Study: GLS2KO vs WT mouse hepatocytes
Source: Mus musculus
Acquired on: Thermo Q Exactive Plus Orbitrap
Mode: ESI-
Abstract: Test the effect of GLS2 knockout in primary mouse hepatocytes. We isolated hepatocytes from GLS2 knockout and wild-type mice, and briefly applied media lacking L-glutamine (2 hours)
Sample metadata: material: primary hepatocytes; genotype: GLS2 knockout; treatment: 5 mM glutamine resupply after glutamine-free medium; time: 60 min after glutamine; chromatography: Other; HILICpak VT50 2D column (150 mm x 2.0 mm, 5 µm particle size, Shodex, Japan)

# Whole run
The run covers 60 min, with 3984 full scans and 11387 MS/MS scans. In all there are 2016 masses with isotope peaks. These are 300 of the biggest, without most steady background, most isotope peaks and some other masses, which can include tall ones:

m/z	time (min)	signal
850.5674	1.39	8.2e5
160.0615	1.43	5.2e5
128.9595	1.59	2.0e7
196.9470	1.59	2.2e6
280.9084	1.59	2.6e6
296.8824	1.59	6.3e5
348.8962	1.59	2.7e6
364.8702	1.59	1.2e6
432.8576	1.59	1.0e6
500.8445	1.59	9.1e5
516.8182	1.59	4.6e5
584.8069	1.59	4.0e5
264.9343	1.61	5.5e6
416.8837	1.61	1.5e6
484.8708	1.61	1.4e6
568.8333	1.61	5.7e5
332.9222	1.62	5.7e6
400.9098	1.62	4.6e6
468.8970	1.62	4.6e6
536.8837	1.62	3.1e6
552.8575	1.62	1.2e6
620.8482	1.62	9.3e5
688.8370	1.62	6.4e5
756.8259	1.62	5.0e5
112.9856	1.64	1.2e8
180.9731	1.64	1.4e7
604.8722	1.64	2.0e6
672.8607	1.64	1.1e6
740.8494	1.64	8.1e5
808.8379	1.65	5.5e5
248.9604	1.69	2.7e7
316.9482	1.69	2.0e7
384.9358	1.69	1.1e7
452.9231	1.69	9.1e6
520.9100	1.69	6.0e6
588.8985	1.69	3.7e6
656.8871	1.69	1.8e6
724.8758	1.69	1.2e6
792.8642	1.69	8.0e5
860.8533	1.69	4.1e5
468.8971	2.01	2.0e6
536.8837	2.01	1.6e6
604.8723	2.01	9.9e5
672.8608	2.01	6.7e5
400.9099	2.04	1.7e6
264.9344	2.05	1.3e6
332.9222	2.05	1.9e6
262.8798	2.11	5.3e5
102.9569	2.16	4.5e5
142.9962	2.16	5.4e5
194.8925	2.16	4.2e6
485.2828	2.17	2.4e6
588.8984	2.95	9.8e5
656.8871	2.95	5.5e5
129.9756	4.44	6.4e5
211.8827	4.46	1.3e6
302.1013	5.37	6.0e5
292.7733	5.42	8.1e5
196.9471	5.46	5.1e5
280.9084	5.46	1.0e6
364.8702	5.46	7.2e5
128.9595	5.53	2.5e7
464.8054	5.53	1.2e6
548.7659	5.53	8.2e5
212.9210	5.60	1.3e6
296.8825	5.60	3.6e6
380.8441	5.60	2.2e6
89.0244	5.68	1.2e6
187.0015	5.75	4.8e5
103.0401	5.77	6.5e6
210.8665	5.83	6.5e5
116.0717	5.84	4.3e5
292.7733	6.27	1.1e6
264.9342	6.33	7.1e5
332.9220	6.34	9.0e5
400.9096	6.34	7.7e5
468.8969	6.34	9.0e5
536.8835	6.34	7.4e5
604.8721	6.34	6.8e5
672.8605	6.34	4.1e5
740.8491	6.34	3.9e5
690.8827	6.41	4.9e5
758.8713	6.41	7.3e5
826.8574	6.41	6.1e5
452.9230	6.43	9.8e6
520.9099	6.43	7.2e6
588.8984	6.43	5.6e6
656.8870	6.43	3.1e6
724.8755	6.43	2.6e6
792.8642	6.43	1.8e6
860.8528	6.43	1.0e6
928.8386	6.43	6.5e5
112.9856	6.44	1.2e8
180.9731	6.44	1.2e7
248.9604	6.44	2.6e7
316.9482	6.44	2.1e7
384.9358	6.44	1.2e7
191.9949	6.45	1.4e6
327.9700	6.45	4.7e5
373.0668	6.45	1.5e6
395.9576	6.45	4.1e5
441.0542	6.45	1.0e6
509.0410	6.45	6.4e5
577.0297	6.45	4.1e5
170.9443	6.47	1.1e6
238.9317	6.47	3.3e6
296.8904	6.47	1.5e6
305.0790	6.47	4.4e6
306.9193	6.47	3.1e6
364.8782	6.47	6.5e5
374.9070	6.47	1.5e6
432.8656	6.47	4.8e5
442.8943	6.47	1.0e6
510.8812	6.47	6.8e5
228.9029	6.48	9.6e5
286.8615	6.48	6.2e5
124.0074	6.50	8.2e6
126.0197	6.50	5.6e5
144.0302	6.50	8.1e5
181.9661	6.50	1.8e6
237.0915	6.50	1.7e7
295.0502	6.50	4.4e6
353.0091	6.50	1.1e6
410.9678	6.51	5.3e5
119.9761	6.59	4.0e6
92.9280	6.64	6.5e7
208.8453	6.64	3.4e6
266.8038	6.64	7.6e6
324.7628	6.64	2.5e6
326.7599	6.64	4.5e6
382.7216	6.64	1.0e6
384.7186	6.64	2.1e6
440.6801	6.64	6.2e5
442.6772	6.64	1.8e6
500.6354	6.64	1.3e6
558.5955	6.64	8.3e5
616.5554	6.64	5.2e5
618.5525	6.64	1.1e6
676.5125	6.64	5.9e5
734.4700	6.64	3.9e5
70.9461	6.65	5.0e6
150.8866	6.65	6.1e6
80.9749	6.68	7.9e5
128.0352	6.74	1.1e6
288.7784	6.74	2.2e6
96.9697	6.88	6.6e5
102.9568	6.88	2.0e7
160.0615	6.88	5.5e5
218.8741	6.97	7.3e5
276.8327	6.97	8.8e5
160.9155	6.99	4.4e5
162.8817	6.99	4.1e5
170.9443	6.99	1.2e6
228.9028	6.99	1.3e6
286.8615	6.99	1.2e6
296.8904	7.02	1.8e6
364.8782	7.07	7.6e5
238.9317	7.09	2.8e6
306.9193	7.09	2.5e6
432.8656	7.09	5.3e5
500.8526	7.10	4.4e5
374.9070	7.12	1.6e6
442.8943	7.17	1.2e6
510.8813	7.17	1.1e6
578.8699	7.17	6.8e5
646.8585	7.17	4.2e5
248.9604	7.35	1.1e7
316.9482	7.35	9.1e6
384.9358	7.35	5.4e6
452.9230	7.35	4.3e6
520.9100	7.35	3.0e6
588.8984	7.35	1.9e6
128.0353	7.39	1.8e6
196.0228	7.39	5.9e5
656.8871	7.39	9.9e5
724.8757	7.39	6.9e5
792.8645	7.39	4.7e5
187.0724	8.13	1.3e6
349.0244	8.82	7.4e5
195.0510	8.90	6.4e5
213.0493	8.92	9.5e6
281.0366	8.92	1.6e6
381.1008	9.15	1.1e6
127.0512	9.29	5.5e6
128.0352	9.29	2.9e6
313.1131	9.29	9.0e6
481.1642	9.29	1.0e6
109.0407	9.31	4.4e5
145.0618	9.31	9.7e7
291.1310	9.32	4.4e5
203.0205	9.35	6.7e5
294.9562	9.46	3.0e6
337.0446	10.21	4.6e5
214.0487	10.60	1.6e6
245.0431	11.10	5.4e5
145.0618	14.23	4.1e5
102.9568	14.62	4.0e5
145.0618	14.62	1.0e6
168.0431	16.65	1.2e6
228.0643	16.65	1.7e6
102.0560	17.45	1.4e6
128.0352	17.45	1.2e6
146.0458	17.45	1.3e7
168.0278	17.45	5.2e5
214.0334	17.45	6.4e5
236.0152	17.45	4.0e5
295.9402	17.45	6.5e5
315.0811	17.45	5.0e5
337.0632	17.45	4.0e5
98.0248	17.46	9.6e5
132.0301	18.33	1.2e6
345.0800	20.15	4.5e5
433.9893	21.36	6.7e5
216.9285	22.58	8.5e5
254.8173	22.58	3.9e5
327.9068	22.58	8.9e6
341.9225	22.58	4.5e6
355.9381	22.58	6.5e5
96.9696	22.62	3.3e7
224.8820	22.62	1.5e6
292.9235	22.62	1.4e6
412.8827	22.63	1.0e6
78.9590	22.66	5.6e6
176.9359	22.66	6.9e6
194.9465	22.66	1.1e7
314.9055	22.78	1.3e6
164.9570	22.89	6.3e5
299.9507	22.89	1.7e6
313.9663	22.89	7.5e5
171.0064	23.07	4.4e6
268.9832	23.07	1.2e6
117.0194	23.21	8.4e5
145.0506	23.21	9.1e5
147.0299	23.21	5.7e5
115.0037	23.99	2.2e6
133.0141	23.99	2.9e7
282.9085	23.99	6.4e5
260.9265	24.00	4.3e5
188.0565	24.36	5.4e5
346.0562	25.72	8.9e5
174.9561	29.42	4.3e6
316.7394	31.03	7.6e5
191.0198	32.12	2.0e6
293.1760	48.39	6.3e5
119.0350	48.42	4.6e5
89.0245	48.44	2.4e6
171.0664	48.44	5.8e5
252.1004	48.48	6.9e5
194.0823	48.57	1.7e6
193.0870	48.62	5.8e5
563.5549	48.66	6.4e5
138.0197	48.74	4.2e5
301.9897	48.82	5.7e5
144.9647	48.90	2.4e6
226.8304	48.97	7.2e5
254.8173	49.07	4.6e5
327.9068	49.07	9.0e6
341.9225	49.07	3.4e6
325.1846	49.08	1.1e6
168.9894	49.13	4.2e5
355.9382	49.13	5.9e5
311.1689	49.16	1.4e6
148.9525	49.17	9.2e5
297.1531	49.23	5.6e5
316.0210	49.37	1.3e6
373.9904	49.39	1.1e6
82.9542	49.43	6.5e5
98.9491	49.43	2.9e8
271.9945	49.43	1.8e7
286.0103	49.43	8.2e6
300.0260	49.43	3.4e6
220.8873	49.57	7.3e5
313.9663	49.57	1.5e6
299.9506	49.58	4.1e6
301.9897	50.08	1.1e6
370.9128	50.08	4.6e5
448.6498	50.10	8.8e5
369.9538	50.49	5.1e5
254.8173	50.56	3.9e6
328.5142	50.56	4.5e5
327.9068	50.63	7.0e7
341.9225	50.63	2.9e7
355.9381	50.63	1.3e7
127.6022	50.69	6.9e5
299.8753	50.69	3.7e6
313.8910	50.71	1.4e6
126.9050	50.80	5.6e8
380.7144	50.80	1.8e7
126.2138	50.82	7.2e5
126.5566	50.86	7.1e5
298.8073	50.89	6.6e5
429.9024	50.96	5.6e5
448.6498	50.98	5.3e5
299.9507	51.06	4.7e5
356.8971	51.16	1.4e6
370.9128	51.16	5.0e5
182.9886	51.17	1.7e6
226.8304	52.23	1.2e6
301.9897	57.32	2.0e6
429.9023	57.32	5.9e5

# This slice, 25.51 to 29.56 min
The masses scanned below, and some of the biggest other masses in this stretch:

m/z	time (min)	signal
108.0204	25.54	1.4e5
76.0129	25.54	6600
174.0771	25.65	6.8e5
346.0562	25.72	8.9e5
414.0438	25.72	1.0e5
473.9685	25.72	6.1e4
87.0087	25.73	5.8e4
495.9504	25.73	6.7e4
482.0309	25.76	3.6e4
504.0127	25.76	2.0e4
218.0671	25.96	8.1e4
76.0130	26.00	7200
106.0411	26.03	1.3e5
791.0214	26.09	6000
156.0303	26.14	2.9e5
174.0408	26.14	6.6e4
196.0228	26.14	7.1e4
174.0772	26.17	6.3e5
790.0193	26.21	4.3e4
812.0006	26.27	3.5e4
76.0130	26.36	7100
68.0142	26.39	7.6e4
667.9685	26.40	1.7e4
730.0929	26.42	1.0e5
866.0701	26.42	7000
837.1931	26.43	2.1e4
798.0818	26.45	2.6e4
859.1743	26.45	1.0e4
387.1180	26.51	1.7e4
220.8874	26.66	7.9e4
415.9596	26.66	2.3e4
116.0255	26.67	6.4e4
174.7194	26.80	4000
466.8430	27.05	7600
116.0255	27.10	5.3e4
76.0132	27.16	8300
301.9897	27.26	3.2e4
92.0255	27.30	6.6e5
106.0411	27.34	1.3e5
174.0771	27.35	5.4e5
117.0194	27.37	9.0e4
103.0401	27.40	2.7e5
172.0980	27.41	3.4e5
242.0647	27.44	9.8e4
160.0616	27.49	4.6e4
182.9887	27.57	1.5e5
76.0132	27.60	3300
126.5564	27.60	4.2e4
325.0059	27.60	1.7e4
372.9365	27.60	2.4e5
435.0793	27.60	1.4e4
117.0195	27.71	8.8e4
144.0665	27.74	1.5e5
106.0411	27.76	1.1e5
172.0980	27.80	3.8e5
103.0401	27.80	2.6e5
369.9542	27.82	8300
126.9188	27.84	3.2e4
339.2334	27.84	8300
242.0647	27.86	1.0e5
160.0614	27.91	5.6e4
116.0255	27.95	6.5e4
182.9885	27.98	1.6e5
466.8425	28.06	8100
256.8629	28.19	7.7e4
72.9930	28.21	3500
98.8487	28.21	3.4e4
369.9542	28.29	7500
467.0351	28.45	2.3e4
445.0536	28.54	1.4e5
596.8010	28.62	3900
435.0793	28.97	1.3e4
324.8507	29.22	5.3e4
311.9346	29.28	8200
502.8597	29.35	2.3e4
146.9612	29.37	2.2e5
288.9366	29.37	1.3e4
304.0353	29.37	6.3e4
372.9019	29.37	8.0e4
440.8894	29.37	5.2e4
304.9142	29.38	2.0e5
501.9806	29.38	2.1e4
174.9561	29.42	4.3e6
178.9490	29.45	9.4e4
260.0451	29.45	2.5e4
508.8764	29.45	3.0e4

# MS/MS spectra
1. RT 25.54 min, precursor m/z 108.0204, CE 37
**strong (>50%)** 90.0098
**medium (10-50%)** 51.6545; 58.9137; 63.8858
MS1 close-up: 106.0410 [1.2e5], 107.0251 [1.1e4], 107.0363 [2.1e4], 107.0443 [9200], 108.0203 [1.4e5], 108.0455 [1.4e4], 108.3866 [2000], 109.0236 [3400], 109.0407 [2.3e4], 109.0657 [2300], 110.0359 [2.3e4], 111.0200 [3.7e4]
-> C4H2N3O-; most likely C4H3N3O as [M-H]-. No structure assigned.
Peak assignments: 90.0098 = C4N3- loss of H2O

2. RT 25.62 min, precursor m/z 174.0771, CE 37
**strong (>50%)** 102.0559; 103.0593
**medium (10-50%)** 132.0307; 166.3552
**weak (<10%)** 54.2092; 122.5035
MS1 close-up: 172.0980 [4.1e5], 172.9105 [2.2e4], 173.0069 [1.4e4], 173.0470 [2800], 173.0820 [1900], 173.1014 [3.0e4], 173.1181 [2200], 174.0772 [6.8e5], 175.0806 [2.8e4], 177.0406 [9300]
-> C7H12NO4-; most likely C7H13NO4 as [M-H]-. No structure assigned. Much of the strong signal is not assigned to this ion.

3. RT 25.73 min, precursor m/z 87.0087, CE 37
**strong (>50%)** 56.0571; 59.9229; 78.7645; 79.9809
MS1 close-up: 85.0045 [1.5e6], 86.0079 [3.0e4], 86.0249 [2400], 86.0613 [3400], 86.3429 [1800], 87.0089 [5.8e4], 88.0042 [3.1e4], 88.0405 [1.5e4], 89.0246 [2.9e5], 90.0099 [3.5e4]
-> Tentative composition C3H3O3-. Much of the strong signal is not assigned to this ion.

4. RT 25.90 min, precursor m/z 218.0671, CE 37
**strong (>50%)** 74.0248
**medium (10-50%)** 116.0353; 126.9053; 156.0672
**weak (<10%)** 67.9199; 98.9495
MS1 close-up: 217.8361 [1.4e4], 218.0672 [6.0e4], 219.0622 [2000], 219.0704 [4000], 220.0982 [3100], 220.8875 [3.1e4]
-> The ion is C8H12NO6-. Class: Carboxylic acids and derivatives.
Peak assignments: 156.0672 = C7H10NO3- loss of CH2O3 | 116.0353 = C4H6NO3- | 74.0248 = C2H4NO2-

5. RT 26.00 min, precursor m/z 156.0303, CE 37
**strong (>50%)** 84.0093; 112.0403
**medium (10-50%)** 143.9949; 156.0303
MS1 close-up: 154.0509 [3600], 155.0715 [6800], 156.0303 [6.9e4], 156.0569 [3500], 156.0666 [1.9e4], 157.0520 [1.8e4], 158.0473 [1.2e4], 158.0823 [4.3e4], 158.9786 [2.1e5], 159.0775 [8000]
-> C6H6NO4-; most likely C6H7NO4 as [M-H]-. No structure assigned.
Peak assignments: 156.0303 = C6H6NO4- (precursor) | 112.0403 = C5H6NO2- loss of CO2 | 84.0093 = C3H2NO2- loss of C3H4O2

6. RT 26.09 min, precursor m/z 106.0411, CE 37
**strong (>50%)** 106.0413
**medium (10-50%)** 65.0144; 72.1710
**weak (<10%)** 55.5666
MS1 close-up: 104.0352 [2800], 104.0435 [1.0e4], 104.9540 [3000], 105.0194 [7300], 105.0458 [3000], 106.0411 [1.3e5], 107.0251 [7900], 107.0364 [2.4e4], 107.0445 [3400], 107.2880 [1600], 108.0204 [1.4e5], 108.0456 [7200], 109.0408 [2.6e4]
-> The ion is C5H4N3-. This scan alone may not settle the call.

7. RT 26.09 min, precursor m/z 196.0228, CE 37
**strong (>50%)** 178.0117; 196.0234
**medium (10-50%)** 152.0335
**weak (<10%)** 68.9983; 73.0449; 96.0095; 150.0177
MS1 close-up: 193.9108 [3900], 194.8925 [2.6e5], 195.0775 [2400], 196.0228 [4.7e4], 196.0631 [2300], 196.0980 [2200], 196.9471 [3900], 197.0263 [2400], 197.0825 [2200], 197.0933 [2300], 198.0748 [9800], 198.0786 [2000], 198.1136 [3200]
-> The ion is C6H7NNaO5-. Class: Carboxylic acids and derivatives. Another ion of the same compound would help confirm this.
Peak assignments: 196.0234 = C6H7NNaO5- (precursor) | 178.0117 = C6H5NNaO4- loss of H2O | 152.0335 = C5H7NNaO3- loss of CO2 | 150.0177 = C5H5NNaO3- loss of CH2O2 | 96.0095 = C4H2NO2- | 68.9983 = C3HO2-

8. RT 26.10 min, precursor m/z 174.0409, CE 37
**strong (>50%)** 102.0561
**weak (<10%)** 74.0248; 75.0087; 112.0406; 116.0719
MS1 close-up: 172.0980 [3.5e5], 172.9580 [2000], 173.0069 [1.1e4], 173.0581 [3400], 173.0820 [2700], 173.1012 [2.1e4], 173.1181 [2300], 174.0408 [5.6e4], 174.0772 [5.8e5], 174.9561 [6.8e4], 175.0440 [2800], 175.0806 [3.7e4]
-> The ion is C6H8NO5-. Class: Carboxylic acids and derivatives.
Peak assignments: 102.0561 = C4H8NO2- loss of C2O3 | 75.0087 = C2H3O3- loss of C4H5NO2

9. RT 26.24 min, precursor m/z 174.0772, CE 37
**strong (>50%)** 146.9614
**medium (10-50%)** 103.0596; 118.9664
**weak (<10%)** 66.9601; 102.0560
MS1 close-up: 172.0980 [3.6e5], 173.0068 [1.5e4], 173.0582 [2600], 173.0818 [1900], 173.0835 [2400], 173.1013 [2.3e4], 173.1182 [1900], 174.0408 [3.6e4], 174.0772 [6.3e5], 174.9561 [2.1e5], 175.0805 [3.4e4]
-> Tentative composition C7H12NO4-. Much of the strong signal is not assigned to this ion.

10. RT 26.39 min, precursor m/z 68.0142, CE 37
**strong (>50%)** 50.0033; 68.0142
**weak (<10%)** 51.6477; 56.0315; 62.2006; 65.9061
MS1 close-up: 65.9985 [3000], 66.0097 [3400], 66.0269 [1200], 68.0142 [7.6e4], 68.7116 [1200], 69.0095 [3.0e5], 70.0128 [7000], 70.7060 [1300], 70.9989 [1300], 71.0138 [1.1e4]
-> C3H2NO-; most likely C3H3NO as [M-H]-. No structure assigned.
Peak assignments: 68.0142 = C3H2NO- (precursor) | 50.0033 = C3N- loss of H2O

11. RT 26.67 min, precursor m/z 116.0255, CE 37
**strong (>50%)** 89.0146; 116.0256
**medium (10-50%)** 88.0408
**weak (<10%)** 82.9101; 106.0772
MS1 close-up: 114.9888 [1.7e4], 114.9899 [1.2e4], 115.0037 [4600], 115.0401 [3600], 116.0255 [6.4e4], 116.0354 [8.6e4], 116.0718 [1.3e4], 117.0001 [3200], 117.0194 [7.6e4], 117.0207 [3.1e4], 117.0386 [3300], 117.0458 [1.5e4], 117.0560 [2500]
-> C6H2N3-; most likely C6H3N3 as [M-H]-. No structure assigned. The spectrum may be mixed.

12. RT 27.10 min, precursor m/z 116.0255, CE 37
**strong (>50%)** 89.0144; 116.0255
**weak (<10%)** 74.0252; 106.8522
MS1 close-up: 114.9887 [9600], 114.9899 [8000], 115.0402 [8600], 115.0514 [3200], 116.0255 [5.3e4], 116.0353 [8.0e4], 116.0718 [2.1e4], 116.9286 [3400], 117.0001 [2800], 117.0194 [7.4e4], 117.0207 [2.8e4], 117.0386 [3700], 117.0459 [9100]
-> C6H2N3-; most likely C6H3N3 as [M-H]-. No structure assigned. The spectrum may be mixed.

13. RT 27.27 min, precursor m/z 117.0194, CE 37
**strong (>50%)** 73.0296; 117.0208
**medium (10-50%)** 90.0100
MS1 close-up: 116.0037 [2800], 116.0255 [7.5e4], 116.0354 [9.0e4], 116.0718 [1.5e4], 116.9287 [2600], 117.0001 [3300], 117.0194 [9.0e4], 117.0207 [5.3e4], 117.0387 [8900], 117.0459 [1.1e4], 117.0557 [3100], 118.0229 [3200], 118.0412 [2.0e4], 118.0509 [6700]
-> The ion is C4H5O4-.
Peak assignments: 73.0296 = C3H5O2- loss of CO2

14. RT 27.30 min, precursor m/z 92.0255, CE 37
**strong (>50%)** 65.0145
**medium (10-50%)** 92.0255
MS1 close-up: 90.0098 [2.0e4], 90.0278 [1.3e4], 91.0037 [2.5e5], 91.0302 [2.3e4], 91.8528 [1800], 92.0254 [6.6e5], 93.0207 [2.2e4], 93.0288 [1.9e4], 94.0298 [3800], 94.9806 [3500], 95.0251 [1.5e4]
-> C4H2N3-; most likely C4H3N3 as [M-H]-. No structure assigned. Class: Organonitrogen compounds.
Chance of each structure for C4H3N3 [M-H]-: 2-(aminomethylidene)propanedinitrile, N#CC(C#N)=CN, p=47% | 2-aminobut-2-enedinitrile, N#CC=C(N)C#N, p=5% | 1H-pyrazole-4-carbonitrile, N#Cc1cn[nH]c1, p=4% | other, p=44%
Peak assignments: 92.0255 = C4H2N3- (precursor) | 65.0145 = C3HN2- loss of HCN

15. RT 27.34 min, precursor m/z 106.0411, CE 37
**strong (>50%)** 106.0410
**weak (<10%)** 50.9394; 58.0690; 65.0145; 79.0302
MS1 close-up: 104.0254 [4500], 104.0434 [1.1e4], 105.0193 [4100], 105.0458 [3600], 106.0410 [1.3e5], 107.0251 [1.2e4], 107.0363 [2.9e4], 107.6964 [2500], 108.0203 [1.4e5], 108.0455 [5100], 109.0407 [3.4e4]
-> The ion is C5H4N3-.
Peak assignments: 106.0410 = C5H4N3- (precursor) | 79.0302 = C4H3N2- loss of HCN | 65.0145 = C3HN2- loss of C2H3N

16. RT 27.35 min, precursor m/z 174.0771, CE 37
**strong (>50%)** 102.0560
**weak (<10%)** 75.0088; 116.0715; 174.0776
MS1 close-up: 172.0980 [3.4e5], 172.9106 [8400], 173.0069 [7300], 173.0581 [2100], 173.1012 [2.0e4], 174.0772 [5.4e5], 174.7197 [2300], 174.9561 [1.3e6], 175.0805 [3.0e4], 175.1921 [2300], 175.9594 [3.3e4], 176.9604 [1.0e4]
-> C7H12NO4-; most likely C7H13NO4 as [M-H]-. No structure assigned. Class: Carboxylic acids and derivatives.
Peak assignments: 174.0776 = C7H12NO4- (precursor) | 102.0560 = C4H8NO2- loss of C3H4O2 | 75.0088 = C2H3O3- loss of C5H9NO

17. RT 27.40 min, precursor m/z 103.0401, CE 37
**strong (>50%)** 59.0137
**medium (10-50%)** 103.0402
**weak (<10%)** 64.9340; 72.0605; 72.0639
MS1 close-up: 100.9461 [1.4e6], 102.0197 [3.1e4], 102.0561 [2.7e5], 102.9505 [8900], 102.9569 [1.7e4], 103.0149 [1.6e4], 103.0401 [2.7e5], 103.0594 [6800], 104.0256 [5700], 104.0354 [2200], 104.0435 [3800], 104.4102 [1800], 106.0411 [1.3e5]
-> The ion is C4H7O3-.
Peak assignments: 103.0402 = C4H7O3- (precursor) | 59.0137 = C2H3O2- loss of C2H4O

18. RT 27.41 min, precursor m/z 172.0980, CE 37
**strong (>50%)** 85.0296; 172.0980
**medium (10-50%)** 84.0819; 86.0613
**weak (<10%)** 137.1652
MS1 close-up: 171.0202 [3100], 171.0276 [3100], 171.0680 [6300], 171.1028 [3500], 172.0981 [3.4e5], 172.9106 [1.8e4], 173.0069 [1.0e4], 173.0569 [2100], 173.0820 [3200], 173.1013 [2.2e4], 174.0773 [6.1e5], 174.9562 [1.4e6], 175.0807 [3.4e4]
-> The ion is C8H14NO3-.
Peak assignments: 172.0980 = C8H14NO3- (precursor) | 86.0613 = C4H8NO- loss of C4H6O2 | 85.0296 = C4H5O2- loss of C4H9NO | 84.0819 = C5H10N- loss of C3H4O3

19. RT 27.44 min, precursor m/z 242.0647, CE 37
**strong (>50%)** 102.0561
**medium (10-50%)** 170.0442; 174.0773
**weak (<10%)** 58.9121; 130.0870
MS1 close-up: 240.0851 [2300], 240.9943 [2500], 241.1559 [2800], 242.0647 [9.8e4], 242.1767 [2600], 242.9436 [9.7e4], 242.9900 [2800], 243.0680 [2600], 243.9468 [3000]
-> C8H13NNaO6-; most likely C7H13NO4 as [M-H+HCOONa]-. No structure assigned. Class: Carboxylic acids and derivatives. Another ion of the same compound would help confirm this.
Peak assignments: 174.0773 = C7H12NO4- loss of CHNaO2 | 170.0442 = C5H9NNaO4- loss of C3H4O2 | 130.0870 = C6H12NO2- | 102.0561 = C4H8NO2-

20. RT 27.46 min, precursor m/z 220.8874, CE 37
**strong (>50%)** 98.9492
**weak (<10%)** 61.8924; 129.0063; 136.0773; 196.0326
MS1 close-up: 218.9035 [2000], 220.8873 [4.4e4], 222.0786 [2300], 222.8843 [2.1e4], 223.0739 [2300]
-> Reads as inorganic or metal-containing ion.

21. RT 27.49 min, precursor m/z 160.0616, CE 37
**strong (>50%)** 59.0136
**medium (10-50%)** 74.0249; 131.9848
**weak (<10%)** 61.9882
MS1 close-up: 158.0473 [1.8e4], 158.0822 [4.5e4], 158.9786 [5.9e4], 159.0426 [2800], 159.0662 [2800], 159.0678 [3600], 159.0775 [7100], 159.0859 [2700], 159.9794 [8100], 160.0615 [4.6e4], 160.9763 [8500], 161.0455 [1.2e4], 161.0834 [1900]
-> The ion is C6H10NO4-.
Peak assignments: 74.0249 = C2H4NO2- loss of C4H6O2 | 59.0136 = C2H3O2-

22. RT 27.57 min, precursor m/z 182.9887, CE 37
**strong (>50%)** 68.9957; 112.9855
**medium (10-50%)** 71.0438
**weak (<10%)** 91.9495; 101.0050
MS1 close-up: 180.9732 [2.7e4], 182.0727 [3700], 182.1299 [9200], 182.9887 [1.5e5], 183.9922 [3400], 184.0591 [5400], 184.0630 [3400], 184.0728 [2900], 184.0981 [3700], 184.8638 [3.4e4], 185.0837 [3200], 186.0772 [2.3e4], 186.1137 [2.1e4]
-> The ion is C3HF6O2-.
Peak assignments: 112.9855 = C2F3O2- loss of CHF3 | 68.9957 = CF3-

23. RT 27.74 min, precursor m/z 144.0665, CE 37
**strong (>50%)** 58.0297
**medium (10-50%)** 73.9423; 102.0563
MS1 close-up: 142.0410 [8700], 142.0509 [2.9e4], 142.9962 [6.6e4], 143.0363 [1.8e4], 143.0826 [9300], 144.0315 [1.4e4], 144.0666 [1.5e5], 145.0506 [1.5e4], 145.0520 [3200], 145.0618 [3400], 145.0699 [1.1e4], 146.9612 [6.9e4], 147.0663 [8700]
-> C6H10NO3-; most likely C6H11NO3 as [M-H]-. No structure assigned.
Chance of each structure for C6H11NO3 [M-H]-: 4-acetamidobutanoate, CC(=O)NCCCC(=O)O, p=36% | other, p=64%
Peak assignments: 102.0563 = C4H8NO2- loss of C2H2O | 58.0297 = C2H4NO- loss of C4H6O2

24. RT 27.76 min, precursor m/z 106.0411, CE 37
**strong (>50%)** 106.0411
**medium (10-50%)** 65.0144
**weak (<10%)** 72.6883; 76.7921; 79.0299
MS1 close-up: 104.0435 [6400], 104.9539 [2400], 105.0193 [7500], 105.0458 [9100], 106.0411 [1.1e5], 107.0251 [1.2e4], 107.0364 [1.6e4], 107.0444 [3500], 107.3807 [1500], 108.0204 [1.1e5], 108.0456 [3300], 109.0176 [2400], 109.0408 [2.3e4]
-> The ion is C5H4N3-.
Peak assignments: 106.0411 = C5H4N3- (precursor) | 79.0299 = C4H3N2- loss of HCN | 65.0144 = C3HN2- loss of C2H3N

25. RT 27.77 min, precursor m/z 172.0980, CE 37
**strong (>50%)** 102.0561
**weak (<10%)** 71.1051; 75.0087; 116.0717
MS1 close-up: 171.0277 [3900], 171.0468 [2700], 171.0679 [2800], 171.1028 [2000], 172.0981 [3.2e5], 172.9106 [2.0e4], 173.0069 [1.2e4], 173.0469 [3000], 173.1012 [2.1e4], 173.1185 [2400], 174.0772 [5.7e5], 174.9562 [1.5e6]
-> C8H14NO3-; most likely C8H15NO3 as [M-H]-. No structure assigned. Class: Carboxylic acids and derivatives.
Peak assignments: 102.0561 = C4H8NO2- loss of C4H6O | 75.0087 = C2H3O3- loss of C6H11N

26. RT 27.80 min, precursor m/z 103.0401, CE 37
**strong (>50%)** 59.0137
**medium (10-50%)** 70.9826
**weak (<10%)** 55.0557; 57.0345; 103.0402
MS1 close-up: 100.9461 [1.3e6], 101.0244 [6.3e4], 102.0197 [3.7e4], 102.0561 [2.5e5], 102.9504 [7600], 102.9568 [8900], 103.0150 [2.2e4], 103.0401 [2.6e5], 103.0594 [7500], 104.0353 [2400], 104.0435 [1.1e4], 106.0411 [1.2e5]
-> The ion is C4H7O3-.
Peak assignments: 103.0402 = C4H7O3- (precursor) | 59.0137 = C2H3O2- loss of C2H4O | 57.0345 = C3H5O- loss of CH2O2

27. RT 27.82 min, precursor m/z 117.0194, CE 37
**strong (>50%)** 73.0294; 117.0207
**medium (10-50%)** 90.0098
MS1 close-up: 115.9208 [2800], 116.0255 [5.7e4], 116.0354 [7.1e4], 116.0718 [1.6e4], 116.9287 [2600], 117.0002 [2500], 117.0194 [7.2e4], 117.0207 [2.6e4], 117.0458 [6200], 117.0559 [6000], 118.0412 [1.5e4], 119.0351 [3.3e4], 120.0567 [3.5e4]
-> C4H5O4-; most likely C4H6O4 as [M-H]-. No structure assigned.
Chance of each structure for C4H6O4 [M-H]-: Succinic acid, O=C(O)CCC(=O)O, p=30% | Methylmalonic acid, CC(C(=O)O)C(=O)O, p=4% | other, p=66%
Peak assignments: 117.0207 = C4H5O4- (precursor) | 73.0294 = C3H5O2- loss of CO2

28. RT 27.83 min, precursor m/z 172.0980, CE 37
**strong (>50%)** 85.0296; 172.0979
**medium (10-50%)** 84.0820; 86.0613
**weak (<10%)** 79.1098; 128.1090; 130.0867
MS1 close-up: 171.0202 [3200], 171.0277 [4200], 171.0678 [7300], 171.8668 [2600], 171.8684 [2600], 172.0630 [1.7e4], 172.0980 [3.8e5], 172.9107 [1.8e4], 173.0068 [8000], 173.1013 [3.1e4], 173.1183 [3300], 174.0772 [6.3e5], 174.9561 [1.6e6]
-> The ion is C8H14NO3-.
Peak assignments: 172.0979 = C8H14NO3- (precursor) | 130.0867 = C6H12NO2- loss of C2H2O | 128.1090 = C7H14NO- loss of CO2 | 86.0613 = C4H8NO- loss of C4H6O2 | 85.0296 = C4H5O2- loss of C4H9NO | 84.0820 = C5H10N- loss of C3H4O3

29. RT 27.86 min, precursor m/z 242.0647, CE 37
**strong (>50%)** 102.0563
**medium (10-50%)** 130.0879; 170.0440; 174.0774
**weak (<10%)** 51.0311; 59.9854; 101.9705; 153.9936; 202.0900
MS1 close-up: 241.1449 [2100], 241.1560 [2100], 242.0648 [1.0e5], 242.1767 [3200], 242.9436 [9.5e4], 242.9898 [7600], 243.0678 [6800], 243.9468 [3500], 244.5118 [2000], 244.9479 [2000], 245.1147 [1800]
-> C8H13NNaO6-; most likely C7H13NO4 as [M-H+HCOONa]-. No structure assigned. Another ion of the same compound would help confirm this.
Peak assignments: 174.0774 = C7H12NO4- loss of CHNaO2 | 170.0440 = C5H9NNaO4- loss of C3H4O2 | 130.0879 = C6H12NO2- | 102.0563 = C4H8NO2-

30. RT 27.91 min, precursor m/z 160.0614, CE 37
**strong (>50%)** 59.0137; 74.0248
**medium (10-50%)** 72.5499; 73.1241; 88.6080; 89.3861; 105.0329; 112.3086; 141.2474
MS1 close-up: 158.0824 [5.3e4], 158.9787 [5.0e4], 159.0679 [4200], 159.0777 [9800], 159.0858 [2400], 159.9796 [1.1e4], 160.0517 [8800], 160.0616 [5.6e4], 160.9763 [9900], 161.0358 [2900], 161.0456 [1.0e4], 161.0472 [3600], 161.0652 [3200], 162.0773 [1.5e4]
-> The ion is C6H10NO4-.
Peak assignments: 74.0248 = C2H4NO2- loss of C4H6O2 | 59.0137 = C2H3O2-

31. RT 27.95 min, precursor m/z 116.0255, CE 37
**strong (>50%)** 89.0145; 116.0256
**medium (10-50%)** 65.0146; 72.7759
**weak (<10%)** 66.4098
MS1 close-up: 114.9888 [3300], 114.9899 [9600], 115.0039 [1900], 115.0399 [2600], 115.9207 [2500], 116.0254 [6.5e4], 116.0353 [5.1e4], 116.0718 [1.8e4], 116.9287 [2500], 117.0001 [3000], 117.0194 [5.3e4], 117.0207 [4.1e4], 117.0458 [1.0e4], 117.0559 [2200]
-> C6H2N3-; most likely C6H3N3 as [M-H]-. No structure assigned. The spectrum may be mixed.
Chance of each structure for C6H3N3 [M-H]-: prop-1-ene-1,1,3-tricarbonitrile, N#CCC=C(C#N)C#N, p=6% | 1H-pyrrole-3,4-dicarbonitrile, N#Cc1c[nH]cc1C#N, p=3% | 1H-pyrrole-2,3-dicarbonitrile, N#Cc1cc[nH]c1C#N, p=3% | other, p=88%

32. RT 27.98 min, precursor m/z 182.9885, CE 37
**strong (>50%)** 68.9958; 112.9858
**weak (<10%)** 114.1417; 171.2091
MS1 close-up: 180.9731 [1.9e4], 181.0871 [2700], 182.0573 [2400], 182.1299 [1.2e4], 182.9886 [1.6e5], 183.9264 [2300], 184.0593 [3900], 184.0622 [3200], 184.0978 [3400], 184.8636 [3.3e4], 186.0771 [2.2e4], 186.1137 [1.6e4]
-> The ion is C3HF6O2-.
Peak assignments: 112.9858 = C2F3O2- loss of CHF3 | 68.9958 = CF3-

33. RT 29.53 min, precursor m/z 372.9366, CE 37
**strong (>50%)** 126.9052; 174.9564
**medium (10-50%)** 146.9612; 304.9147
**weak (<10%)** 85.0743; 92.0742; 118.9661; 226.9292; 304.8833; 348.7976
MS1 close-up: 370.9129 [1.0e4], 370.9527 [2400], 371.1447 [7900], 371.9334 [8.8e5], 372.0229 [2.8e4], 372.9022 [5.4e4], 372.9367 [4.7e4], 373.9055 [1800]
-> Reads as inorganic or metal-containing ion. The spectrum may be mixed.

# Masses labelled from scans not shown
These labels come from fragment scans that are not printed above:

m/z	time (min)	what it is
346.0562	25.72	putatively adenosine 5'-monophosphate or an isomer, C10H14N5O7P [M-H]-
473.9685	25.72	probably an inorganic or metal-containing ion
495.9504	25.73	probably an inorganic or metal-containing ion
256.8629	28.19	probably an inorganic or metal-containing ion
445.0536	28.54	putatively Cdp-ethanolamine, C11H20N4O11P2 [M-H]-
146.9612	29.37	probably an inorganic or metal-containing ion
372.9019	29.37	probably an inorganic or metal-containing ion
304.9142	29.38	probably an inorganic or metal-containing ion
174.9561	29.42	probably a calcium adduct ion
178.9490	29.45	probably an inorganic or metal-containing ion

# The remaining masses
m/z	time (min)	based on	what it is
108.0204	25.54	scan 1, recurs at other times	probably C4H3N3O [M-H]- (perhaps background, or a peak's tail)
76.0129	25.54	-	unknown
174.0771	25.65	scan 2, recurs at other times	probably C7H13NO4 [M-H]- (the spectrum may be mixed) (perhaps background, or a peak's tail)
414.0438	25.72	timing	probably [M-H+HCOONa]- of the molecule that gives 346.0562 (putatively adenosine 5'-monophosphate or an isomer)
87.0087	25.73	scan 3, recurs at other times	tentatively C3H3O3- (the spectrum may be mixed) (perhaps background, or a peak's tail)
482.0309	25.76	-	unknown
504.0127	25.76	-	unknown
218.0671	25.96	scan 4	C8H12NO6-
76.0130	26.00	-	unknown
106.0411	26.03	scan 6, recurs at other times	probably C5H4N3- (perhaps background, or a peak's tail)
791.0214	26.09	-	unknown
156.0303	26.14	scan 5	probably C6H7NO4 [M-H]-
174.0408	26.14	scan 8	C6H8NO5-
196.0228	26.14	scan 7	probably C6H7NNaO5-
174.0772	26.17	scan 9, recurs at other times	tentatively C7H12NO4- (the spectrum may be mixed) (perhaps background, or a peak's tail)
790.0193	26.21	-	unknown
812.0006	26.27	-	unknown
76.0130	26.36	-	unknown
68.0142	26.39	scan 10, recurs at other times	probably C3H3NO [M-H]- (perhaps background, or a peak's tail)
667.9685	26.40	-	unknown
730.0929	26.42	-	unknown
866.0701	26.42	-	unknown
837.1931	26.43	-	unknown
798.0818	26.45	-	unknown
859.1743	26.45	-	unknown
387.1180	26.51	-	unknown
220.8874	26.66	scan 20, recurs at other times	probably an inorganic or metal-containing ion (perhaps background, or a peak's tail)
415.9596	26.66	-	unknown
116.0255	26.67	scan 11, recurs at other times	probably C6H3N3 [M-H]- (the spectrum may be mixed) (perhaps background, or a peak's tail)
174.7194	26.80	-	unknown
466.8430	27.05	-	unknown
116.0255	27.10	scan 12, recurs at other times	probably C6H3N3 [M-H]- (the spectrum may be mixed) (perhaps background, or a peak's tail)
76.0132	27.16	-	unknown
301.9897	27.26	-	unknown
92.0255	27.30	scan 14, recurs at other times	probably C4H3N3 [M-H]- (perhaps background, or a peak's tail)
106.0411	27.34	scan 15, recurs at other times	C5H4N3- (perhaps background, or a peak's tail)
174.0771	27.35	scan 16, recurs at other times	probably C7H13NO4 [M-H]- (perhaps background, or a peak's tail)
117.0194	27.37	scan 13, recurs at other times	C4H5O4- (perhaps background, or a peak's tail)
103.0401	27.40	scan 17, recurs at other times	C4H7O3- (perhaps background, or a peak's tail)
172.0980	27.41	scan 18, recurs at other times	C8H14NO3- (perhaps background, or a peak's tail)
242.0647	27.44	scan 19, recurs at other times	probably C7H13NO4 [M-H+HCOONa]- (perhaps background, or a peak's tail)
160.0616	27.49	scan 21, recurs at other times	C6H10NO4- (perhaps background, or a peak's tail)
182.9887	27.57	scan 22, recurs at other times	C3HF6O2- (perhaps background, or a peak's tail)
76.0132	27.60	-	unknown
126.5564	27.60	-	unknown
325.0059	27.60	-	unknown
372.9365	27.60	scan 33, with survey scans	probably an isotope peak of 371.9333
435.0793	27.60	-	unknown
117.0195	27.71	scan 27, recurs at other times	probably C4H6O4 [M-H]- (perhaps background, or a peak's tail)
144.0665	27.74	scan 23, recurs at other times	probably C6H11NO3 [M-H]- (perhaps background, or a peak's tail)
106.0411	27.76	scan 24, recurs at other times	C5H4N3- (perhaps background, or a peak's tail)
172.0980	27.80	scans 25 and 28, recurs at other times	probably C8H15NO3 [M-H]- (perhaps background, or a peak's tail)
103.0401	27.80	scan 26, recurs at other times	C4H7O3- (perhaps background, or a peak's tail)
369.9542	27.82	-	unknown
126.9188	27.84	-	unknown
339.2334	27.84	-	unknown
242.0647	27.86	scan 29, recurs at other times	probably C7H13NO4 [M-H+HCOONa]- (perhaps background, or a peak's tail)
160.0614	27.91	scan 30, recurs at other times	C6H10NO4- (perhaps background, or a peak's tail)
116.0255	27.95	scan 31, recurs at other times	probably C6H3N3 [M-H]- (the spectrum may be mixed) (perhaps background, or a peak's tail)
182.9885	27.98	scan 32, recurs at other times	C3HF6O2- (perhaps background, or a peak's tail)
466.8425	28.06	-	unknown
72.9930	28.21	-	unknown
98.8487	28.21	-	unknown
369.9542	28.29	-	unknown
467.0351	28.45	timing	probably [M+Na-2H]- of the molecule that gives 445.0536 (putatively Cdp-ethanolamine)
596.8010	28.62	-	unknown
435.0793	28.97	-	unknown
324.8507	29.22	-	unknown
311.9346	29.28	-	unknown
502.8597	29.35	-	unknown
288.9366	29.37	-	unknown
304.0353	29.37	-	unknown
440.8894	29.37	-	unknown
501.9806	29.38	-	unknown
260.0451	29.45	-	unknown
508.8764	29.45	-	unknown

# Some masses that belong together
- At 25.72 min, 2 masses probably come from one molecule, putatively adenosine 5'-monophosphate or an isomer (C10H14N5O7P): 346.0562 [M-H]- and 414.0438 [M-H+HCOONa]-.
- At 28.54 min, 2 masses probably come from one molecule, putatively Cdp-ethanolamine (C11H20N4O11P2): 445.0536 [M-H]- and 467.0351 [M+Na-2H]-.